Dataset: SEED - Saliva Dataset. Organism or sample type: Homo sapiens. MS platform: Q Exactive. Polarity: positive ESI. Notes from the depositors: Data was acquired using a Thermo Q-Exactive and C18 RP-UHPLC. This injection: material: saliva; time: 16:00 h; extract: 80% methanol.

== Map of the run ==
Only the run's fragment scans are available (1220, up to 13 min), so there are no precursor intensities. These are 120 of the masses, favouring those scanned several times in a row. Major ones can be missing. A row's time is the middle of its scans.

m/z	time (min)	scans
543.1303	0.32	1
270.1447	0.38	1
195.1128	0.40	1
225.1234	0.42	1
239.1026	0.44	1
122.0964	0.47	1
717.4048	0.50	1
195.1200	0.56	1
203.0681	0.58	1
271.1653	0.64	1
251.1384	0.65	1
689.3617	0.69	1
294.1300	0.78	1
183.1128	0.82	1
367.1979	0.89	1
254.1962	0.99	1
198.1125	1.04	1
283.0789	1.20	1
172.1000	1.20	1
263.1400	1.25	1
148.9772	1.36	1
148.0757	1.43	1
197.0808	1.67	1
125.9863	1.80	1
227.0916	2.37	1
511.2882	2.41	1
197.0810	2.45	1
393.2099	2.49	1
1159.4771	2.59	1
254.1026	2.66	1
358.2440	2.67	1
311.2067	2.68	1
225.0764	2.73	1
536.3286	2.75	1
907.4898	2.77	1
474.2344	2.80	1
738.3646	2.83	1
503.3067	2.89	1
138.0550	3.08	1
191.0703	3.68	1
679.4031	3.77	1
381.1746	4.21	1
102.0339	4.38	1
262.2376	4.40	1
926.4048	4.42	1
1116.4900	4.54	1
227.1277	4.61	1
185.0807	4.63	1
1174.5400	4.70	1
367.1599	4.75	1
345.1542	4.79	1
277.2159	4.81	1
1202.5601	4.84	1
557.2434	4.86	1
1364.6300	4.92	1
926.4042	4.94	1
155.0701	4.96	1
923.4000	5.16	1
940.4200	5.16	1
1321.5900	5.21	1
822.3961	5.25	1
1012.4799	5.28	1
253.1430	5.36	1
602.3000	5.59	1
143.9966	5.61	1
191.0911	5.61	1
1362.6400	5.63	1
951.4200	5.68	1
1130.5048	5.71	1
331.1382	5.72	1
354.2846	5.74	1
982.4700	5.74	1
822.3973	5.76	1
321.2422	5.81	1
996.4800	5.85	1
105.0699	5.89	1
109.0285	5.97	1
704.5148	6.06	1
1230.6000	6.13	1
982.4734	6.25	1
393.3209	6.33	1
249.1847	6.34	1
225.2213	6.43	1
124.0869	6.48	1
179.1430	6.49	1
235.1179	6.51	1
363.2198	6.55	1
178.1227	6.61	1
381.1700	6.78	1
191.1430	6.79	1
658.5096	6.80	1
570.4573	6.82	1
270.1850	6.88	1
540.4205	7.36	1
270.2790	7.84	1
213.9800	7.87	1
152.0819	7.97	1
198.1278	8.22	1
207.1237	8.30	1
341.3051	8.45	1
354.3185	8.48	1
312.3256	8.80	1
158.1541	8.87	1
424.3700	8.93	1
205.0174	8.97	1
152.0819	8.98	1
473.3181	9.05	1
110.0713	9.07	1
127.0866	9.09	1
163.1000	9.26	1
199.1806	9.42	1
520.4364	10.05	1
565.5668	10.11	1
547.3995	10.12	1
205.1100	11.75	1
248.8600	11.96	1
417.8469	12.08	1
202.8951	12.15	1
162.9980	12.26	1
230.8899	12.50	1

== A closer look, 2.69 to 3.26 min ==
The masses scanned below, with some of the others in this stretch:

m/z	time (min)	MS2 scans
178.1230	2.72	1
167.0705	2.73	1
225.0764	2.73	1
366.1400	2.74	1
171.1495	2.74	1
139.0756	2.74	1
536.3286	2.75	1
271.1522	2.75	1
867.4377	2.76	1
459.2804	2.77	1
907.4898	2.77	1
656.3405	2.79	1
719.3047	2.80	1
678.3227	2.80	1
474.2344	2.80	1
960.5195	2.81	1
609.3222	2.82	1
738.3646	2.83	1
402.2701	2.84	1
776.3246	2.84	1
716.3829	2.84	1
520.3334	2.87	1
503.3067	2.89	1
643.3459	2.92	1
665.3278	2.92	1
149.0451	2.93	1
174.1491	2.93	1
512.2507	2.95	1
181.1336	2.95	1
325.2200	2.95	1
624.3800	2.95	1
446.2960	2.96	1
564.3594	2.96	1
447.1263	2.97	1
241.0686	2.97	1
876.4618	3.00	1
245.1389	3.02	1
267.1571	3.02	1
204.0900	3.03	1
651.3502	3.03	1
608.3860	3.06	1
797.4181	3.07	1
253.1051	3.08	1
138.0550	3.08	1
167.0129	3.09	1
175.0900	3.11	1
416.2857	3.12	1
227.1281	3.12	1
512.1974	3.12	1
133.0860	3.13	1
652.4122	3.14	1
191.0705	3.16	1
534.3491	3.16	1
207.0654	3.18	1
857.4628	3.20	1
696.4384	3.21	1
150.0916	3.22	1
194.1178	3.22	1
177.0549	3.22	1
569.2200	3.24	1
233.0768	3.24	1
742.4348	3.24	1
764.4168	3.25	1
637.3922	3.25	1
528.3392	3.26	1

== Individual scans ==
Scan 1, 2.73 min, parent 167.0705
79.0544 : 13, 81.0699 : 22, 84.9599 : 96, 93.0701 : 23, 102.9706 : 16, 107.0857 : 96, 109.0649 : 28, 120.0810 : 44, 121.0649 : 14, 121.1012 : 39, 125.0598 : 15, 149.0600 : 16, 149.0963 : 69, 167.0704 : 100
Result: Neutral losses: H2O to 149.0600, C2H2O to 125.0598, C2H2O3 to 93.0701, C3H2O3 to 81.0699. Low-mass fragments fit 125.0598 C7H9O2+, 109.0649 C7H9O+, 107.0857 C8H11+, 93.0701 C7H9+, 81.0699 C6H9+. No confident formula. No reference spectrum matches.

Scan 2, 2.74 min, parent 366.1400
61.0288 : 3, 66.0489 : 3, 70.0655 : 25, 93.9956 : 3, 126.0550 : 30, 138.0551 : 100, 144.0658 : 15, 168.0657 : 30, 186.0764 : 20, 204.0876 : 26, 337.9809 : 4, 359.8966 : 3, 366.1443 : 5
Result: Neutral losses: C6H10O5 to 204.0876, C6H12O6 to 186.0764. Tentatively Gal.beta.1-4GlcNAc, CC(=O)NC1C(O)OC(CO)C(OC2OC(CO)C(O)C(O)C2O)C1O or a related isomer (C14H25NO11, [M+H-H2O]+). Likely class: Organooxygen compounds.

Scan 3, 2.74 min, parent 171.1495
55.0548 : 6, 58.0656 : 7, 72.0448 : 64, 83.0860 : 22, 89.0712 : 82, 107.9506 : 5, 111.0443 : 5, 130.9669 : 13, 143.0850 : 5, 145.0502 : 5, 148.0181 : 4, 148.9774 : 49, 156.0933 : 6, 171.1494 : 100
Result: Tentatively 3-Cyclohexyl-1,1-dimethylurea, CN(C)C(=O)NC1CCCCC1 or a related isomer (C9H18N2O, [M+H]+).
Ranked candidates for C9H18N2O [M+H]+:
- 0.29 3-Cyclohexyl-1,1-dimethylurea, CN(C)C(=O)NC1CCCCC1
- 0.71 not listed

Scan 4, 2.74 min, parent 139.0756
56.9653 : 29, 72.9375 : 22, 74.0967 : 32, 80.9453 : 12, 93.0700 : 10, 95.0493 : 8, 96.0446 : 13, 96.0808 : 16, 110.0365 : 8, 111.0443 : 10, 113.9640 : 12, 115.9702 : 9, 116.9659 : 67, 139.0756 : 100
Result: Neutral losses: C2H4 to 111.0443, CH2O2 to 93.0700. Tentative composition C8H11O2+. A better scan would help confirm this. Some main peaks are unassigned, so the spectrum may be mixed.

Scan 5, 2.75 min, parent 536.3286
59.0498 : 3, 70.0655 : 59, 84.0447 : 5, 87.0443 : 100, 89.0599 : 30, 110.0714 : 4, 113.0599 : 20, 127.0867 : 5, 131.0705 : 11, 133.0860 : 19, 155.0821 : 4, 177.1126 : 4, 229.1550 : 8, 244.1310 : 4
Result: Tentative composition C22H50NO13+.

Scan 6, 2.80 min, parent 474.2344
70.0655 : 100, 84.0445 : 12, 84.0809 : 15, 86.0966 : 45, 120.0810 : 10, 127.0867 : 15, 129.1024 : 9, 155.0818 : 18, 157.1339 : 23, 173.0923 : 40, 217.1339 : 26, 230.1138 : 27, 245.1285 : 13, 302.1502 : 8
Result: Likely formula C23H31N5O6 ([M+H]+, ion C23H32N5O6+).
Ranked candidates for C23H31N5O6 [M+H]+:
- 0.15 O=C(O)CNC(=O)C1CCCN1C(=O)CNC(=O)C(Cc1ccccc1)NC(=O)C1CCCN1 (in silico)
- 0.85 not listed

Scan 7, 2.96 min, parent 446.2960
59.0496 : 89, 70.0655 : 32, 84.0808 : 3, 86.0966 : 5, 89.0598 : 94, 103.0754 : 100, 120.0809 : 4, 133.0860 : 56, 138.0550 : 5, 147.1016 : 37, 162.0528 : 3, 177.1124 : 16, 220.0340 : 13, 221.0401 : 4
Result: The ion is C19H44NO10+.

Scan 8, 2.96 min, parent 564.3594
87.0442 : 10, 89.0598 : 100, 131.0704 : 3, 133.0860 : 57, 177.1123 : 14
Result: Level 2: dodecaethylene glycol | C24H50O13 | [M+NH4]+ | OCCOCCOCCOCCOCCOCCOCCOCCOCCOCCOCCOCCO

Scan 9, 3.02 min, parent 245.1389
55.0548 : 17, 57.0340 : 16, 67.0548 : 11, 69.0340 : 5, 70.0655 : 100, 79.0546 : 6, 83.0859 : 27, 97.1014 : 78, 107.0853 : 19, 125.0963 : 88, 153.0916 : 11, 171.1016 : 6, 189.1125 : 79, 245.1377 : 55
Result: Neutral losses: C6H10O5 to 83.0859. Low-mass fragments fit 125.0963 C8H13O+, 107.0853 C8H11+, 97.1014 C7H13+, 83.0859 C6H11+, 70.0655 C4H8N+. Commonly read as 70.0655 (proline immonium), though other structures fit. No confident formula. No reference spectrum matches.

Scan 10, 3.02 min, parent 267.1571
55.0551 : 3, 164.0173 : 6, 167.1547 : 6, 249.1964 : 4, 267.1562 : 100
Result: Tentative composition C13H24NaO4+. This ion alone may not settle the call.

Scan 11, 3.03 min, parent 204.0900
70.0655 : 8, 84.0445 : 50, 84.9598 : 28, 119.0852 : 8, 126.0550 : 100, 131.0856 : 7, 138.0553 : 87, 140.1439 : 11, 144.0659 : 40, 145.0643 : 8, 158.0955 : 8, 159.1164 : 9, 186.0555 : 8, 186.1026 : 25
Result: Low-mass fragments fit 138.0553 C7H8NO2+, 131.0856 C10H11+, 84.0445 C4H6NO+, 70.0655 C4H8N+. Commonly read as 84.0445 (glutamate or glutamine fragment), though other structures fit. No confident formula. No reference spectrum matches.

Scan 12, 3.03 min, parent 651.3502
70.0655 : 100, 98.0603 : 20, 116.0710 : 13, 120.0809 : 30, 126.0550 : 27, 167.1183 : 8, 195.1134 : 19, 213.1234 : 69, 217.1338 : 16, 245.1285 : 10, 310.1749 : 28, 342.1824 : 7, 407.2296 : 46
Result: Likely formula C34H46N6O7 ([M+H]+, ion C34H47N6O7+).
Ranked candidates for C34H46N6O7 [M+H]+:
- 0.15 NC(Cc1ccccc1)C(=O)N1CCCC1C(=O)N1CCCC1C(=O)N1CCCC1C(=O)N1CCCC1C(=O)N1CCCC1C(=O)O (in silico)
- 0.85 not listed

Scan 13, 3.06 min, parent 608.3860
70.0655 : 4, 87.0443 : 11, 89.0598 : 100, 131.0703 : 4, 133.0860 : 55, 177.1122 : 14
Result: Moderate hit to HO-PEG13-OH, OCCOCCOCCOCCOCCOCCOCCOCCOCCOCCOCCOCCOCCO; C26H54O14 as [M+NH4]+. The formula is firmer than the structure.

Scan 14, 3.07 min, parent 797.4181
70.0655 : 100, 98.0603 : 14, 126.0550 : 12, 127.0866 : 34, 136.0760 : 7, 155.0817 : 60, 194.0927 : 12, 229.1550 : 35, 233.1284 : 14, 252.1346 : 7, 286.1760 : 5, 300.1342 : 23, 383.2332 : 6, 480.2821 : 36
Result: Likely formula C39H56N8O10 ([M+H]+, ion C39H57N8O10+). Likely class: Polypeptides.

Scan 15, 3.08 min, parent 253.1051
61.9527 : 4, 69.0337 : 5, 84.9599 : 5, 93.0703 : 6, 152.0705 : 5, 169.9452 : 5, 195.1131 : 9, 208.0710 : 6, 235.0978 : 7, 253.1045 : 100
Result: Tentative composition C11H18NaO5+. This ion alone may not settle the call.

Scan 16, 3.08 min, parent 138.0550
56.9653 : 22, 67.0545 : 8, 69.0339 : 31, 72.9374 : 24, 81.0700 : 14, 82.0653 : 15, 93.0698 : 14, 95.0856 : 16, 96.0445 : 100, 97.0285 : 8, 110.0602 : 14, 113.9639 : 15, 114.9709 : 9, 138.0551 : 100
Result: The ion is C7H8NO2+.

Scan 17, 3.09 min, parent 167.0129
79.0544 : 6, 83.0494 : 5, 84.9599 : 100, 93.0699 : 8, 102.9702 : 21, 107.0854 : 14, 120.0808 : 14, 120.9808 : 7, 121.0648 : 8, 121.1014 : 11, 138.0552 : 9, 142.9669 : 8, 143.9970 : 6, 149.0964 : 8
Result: Likely calcium adduct ion: CaC5H7N2O2+.

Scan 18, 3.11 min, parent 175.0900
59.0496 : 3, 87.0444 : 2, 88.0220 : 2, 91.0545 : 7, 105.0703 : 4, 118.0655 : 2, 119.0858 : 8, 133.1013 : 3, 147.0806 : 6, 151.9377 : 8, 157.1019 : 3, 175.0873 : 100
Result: Low-mass fragments fit 59.0496 C3H7O+. No confident formula. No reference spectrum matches.

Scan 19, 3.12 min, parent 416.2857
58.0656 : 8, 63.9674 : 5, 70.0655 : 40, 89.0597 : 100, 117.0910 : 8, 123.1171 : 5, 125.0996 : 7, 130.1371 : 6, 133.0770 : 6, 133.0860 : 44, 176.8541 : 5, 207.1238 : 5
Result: Tentative composition C18H42NO9+.

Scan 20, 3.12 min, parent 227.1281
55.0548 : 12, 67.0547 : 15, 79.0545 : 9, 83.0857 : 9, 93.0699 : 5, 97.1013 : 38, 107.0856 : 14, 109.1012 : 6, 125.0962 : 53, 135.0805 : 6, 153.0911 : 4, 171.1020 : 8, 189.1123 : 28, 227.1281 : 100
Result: The ion is C12H19O4+.

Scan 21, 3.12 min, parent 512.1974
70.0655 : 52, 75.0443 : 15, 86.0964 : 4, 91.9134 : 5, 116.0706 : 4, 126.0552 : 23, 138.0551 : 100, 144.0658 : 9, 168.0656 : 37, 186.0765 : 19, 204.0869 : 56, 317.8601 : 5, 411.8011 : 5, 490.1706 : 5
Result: The ion is C20H34NO14+.

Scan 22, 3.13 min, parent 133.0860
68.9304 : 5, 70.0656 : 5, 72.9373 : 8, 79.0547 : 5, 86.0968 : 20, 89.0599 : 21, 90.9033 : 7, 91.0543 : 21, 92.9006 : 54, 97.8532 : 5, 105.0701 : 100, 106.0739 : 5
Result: Low-mass fragments fit 89.0599 C4H9O2+. Commonly read as 89.0599 (polyethylene glycol unit), though other structures fit. No confident formula. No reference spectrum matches.

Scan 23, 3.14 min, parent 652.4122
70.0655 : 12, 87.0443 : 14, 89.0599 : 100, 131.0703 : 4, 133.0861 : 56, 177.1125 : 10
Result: Tentative composition C28H62NO15+.

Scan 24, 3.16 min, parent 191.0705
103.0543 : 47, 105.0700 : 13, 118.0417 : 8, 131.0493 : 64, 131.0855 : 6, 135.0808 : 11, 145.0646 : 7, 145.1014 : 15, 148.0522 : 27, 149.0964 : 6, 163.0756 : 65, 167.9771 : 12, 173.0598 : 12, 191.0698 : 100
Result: The ion is C11H11O3+.

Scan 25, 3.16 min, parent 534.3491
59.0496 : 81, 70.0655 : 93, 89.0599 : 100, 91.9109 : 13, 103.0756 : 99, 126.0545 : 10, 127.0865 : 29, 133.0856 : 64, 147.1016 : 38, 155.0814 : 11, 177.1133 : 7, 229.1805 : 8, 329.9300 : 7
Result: The ion is C23H52NO12+.

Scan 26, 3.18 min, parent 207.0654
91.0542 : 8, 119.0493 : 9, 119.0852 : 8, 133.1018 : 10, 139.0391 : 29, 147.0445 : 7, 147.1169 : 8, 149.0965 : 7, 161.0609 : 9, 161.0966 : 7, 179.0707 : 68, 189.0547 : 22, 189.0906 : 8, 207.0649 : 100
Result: The ion is C11H11O4+.

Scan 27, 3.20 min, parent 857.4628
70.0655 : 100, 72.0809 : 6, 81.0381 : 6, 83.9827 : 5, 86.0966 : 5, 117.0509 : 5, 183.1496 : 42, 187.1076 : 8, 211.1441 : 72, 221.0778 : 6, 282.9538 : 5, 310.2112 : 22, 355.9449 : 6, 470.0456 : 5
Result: Likely formula C38H64N8O14 ([M+H]+, ion C38H65N8O14+).

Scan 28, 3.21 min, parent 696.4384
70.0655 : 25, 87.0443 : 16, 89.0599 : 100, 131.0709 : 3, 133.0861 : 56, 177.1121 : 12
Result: The ion is C30H66NO16+.

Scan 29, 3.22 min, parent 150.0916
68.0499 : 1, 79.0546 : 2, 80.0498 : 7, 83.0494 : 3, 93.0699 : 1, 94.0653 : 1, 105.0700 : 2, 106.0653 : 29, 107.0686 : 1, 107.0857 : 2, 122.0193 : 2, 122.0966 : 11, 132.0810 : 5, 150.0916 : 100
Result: The ion is C9H12NO+.

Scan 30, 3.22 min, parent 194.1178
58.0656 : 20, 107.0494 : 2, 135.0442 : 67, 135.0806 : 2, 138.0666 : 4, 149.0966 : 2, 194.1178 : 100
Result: Neutral losses: C3H9N to 135.0442. Tentatively (4-carboxyphenyl)methyl-trimethylazanium, C[N+](C)(C)Cc1ccc(C(=O)O)cc1 (C11H16NO2, [M]+).
Ranked candidates for C11H16NO2 [M]+:
- 0.56 (4-carboxyphenyl)methyl-trimethylazanium, C[N+](C)(C)Cc1ccc(C(=O)O)cc1
- 0.06 (3-carboxyphenyl)methyl-trimethylazanium, C[N+](C)(C)Cc1cccc(C(=O)O)c1
- 0.38 not listed

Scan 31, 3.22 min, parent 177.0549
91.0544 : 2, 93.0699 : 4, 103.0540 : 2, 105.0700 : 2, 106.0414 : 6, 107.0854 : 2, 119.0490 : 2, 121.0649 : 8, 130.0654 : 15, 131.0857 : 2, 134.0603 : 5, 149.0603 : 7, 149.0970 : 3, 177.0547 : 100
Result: Neutral losses: CO to 149.0603, C2H2O3 to 103.0540, C3H2O3 to 91.0544. Likely formula C10H8O3 ([M+H]+, ion C10H9O3+).

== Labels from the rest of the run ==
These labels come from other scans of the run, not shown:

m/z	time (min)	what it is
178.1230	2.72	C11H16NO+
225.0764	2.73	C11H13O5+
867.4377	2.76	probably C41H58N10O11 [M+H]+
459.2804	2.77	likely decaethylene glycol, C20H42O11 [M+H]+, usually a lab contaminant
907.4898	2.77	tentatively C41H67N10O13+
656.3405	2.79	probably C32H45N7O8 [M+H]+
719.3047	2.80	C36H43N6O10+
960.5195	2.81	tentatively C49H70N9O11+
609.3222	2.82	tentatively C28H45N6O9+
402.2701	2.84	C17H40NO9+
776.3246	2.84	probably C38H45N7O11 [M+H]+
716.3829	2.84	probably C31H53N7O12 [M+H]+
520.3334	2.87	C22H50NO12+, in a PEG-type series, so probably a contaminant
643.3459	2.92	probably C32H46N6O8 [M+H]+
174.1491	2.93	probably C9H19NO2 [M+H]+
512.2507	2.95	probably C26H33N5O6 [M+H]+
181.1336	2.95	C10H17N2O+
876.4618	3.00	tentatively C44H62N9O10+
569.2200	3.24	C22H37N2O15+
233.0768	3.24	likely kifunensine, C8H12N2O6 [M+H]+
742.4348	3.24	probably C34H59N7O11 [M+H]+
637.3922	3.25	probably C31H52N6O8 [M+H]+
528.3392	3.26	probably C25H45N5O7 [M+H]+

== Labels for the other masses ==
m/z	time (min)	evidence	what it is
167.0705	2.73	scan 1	unlabelled
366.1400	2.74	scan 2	tentatively Gal.beta.1-4GlcNAc or an isomer, C14H25NO11 [M+H-H2O]+
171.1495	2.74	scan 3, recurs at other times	tentatively 3-Cyclohexyl-1,1-dimethylurea or an isomer, C9H18N2O [M+H]+ (perhaps background, or a peak's tail)
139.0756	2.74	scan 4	tentatively C8H11O2+ (the spectrum may be mixed)
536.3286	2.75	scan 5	tentatively C22H50NO13+
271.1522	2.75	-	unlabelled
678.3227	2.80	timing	probably [M+Na]+ of the molecule that gives 656.3405 (C32H45N7O8)
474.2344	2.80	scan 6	probably C23H31N5O6 [M+H]+
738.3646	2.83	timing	probably [M+Na]+ of the molecule that gives 716.3829 (C31H53N7O12)
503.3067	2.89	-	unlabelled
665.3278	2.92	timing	probably [M+Na]+ of the molecule that gives 643.3459 (C32H46N6O8)
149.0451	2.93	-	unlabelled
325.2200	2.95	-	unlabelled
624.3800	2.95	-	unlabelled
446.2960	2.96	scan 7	C19H44NO10+
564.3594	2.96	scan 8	putatively dodecaethylene glycol, C24H50O13 [M+NH4]+, usually a lab contaminant
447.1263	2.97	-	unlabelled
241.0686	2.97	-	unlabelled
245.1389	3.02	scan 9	unlabelled
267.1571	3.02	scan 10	tentatively C13H24NaO4+
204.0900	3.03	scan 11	unlabelled
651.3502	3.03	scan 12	probably C34H46N6O7 [M+H]+
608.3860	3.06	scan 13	tentatively HO-PEG13-OH or an isomer, C26H54O14 [M+NH4]+, usually a lab contaminant
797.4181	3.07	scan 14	probably C39H56N8O10 [M+H]+
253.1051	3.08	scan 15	tentatively C11H18NaO5+
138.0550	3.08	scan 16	C7H8NO2+
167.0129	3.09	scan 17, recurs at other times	probably a calcium adduct ion (perhaps background, or a peak's tail)
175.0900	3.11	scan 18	unlabelled
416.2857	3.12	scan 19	tentatively C18H42NO9+
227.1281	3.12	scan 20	C12H19O4+
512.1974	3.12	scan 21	C20H34NO14+
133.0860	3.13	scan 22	unlabelled
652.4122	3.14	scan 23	tentatively C28H62NO15+, in a PEG-type series, so probably a contaminant
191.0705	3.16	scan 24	C11H11O3+
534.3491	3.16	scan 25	C23H52NO12+
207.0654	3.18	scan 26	C11H11O4+
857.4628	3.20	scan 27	probably C38H64N8O14 [M+H]+
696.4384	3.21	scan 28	C30H66NO16+, in a PEG-type series, so probably a contaminant
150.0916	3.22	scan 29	C9H12NO+
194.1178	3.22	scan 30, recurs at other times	tentatively (4-carboxyphenyl)methyl-trimethylazanium, C11H16NO2 [M]+, usually a lab contaminant (perhaps background, or a peak's tail)
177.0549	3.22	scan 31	probably C10H8O3 [M+H]+
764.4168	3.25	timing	probably [M+Na]+ of the molecule that gives 742.4348 (C34H59N7O11)

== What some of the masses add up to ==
- At 2.79 min, 2 masses probably come from one molecule, C32H45N7O8: 656.3405 [M+H]+ and 678.3227 [M+Na]+.
- At 2.84 min, 2 masses probably come from one molecule, C31H53N7O12: 716.3829 [M+H]+ and 738.3646 [M+Na]+.
- At 2.92 min, 2 masses probably come from one molecule, C32H46N6O8: 643.3459 [M+H]+ and 665.3278 [M+Na]+.
- At 3.24 min, 2 masses probably come from one molecule, C34H59N7O11: 742.4348 [M+H]+ and 764.4168 [M+Na]+.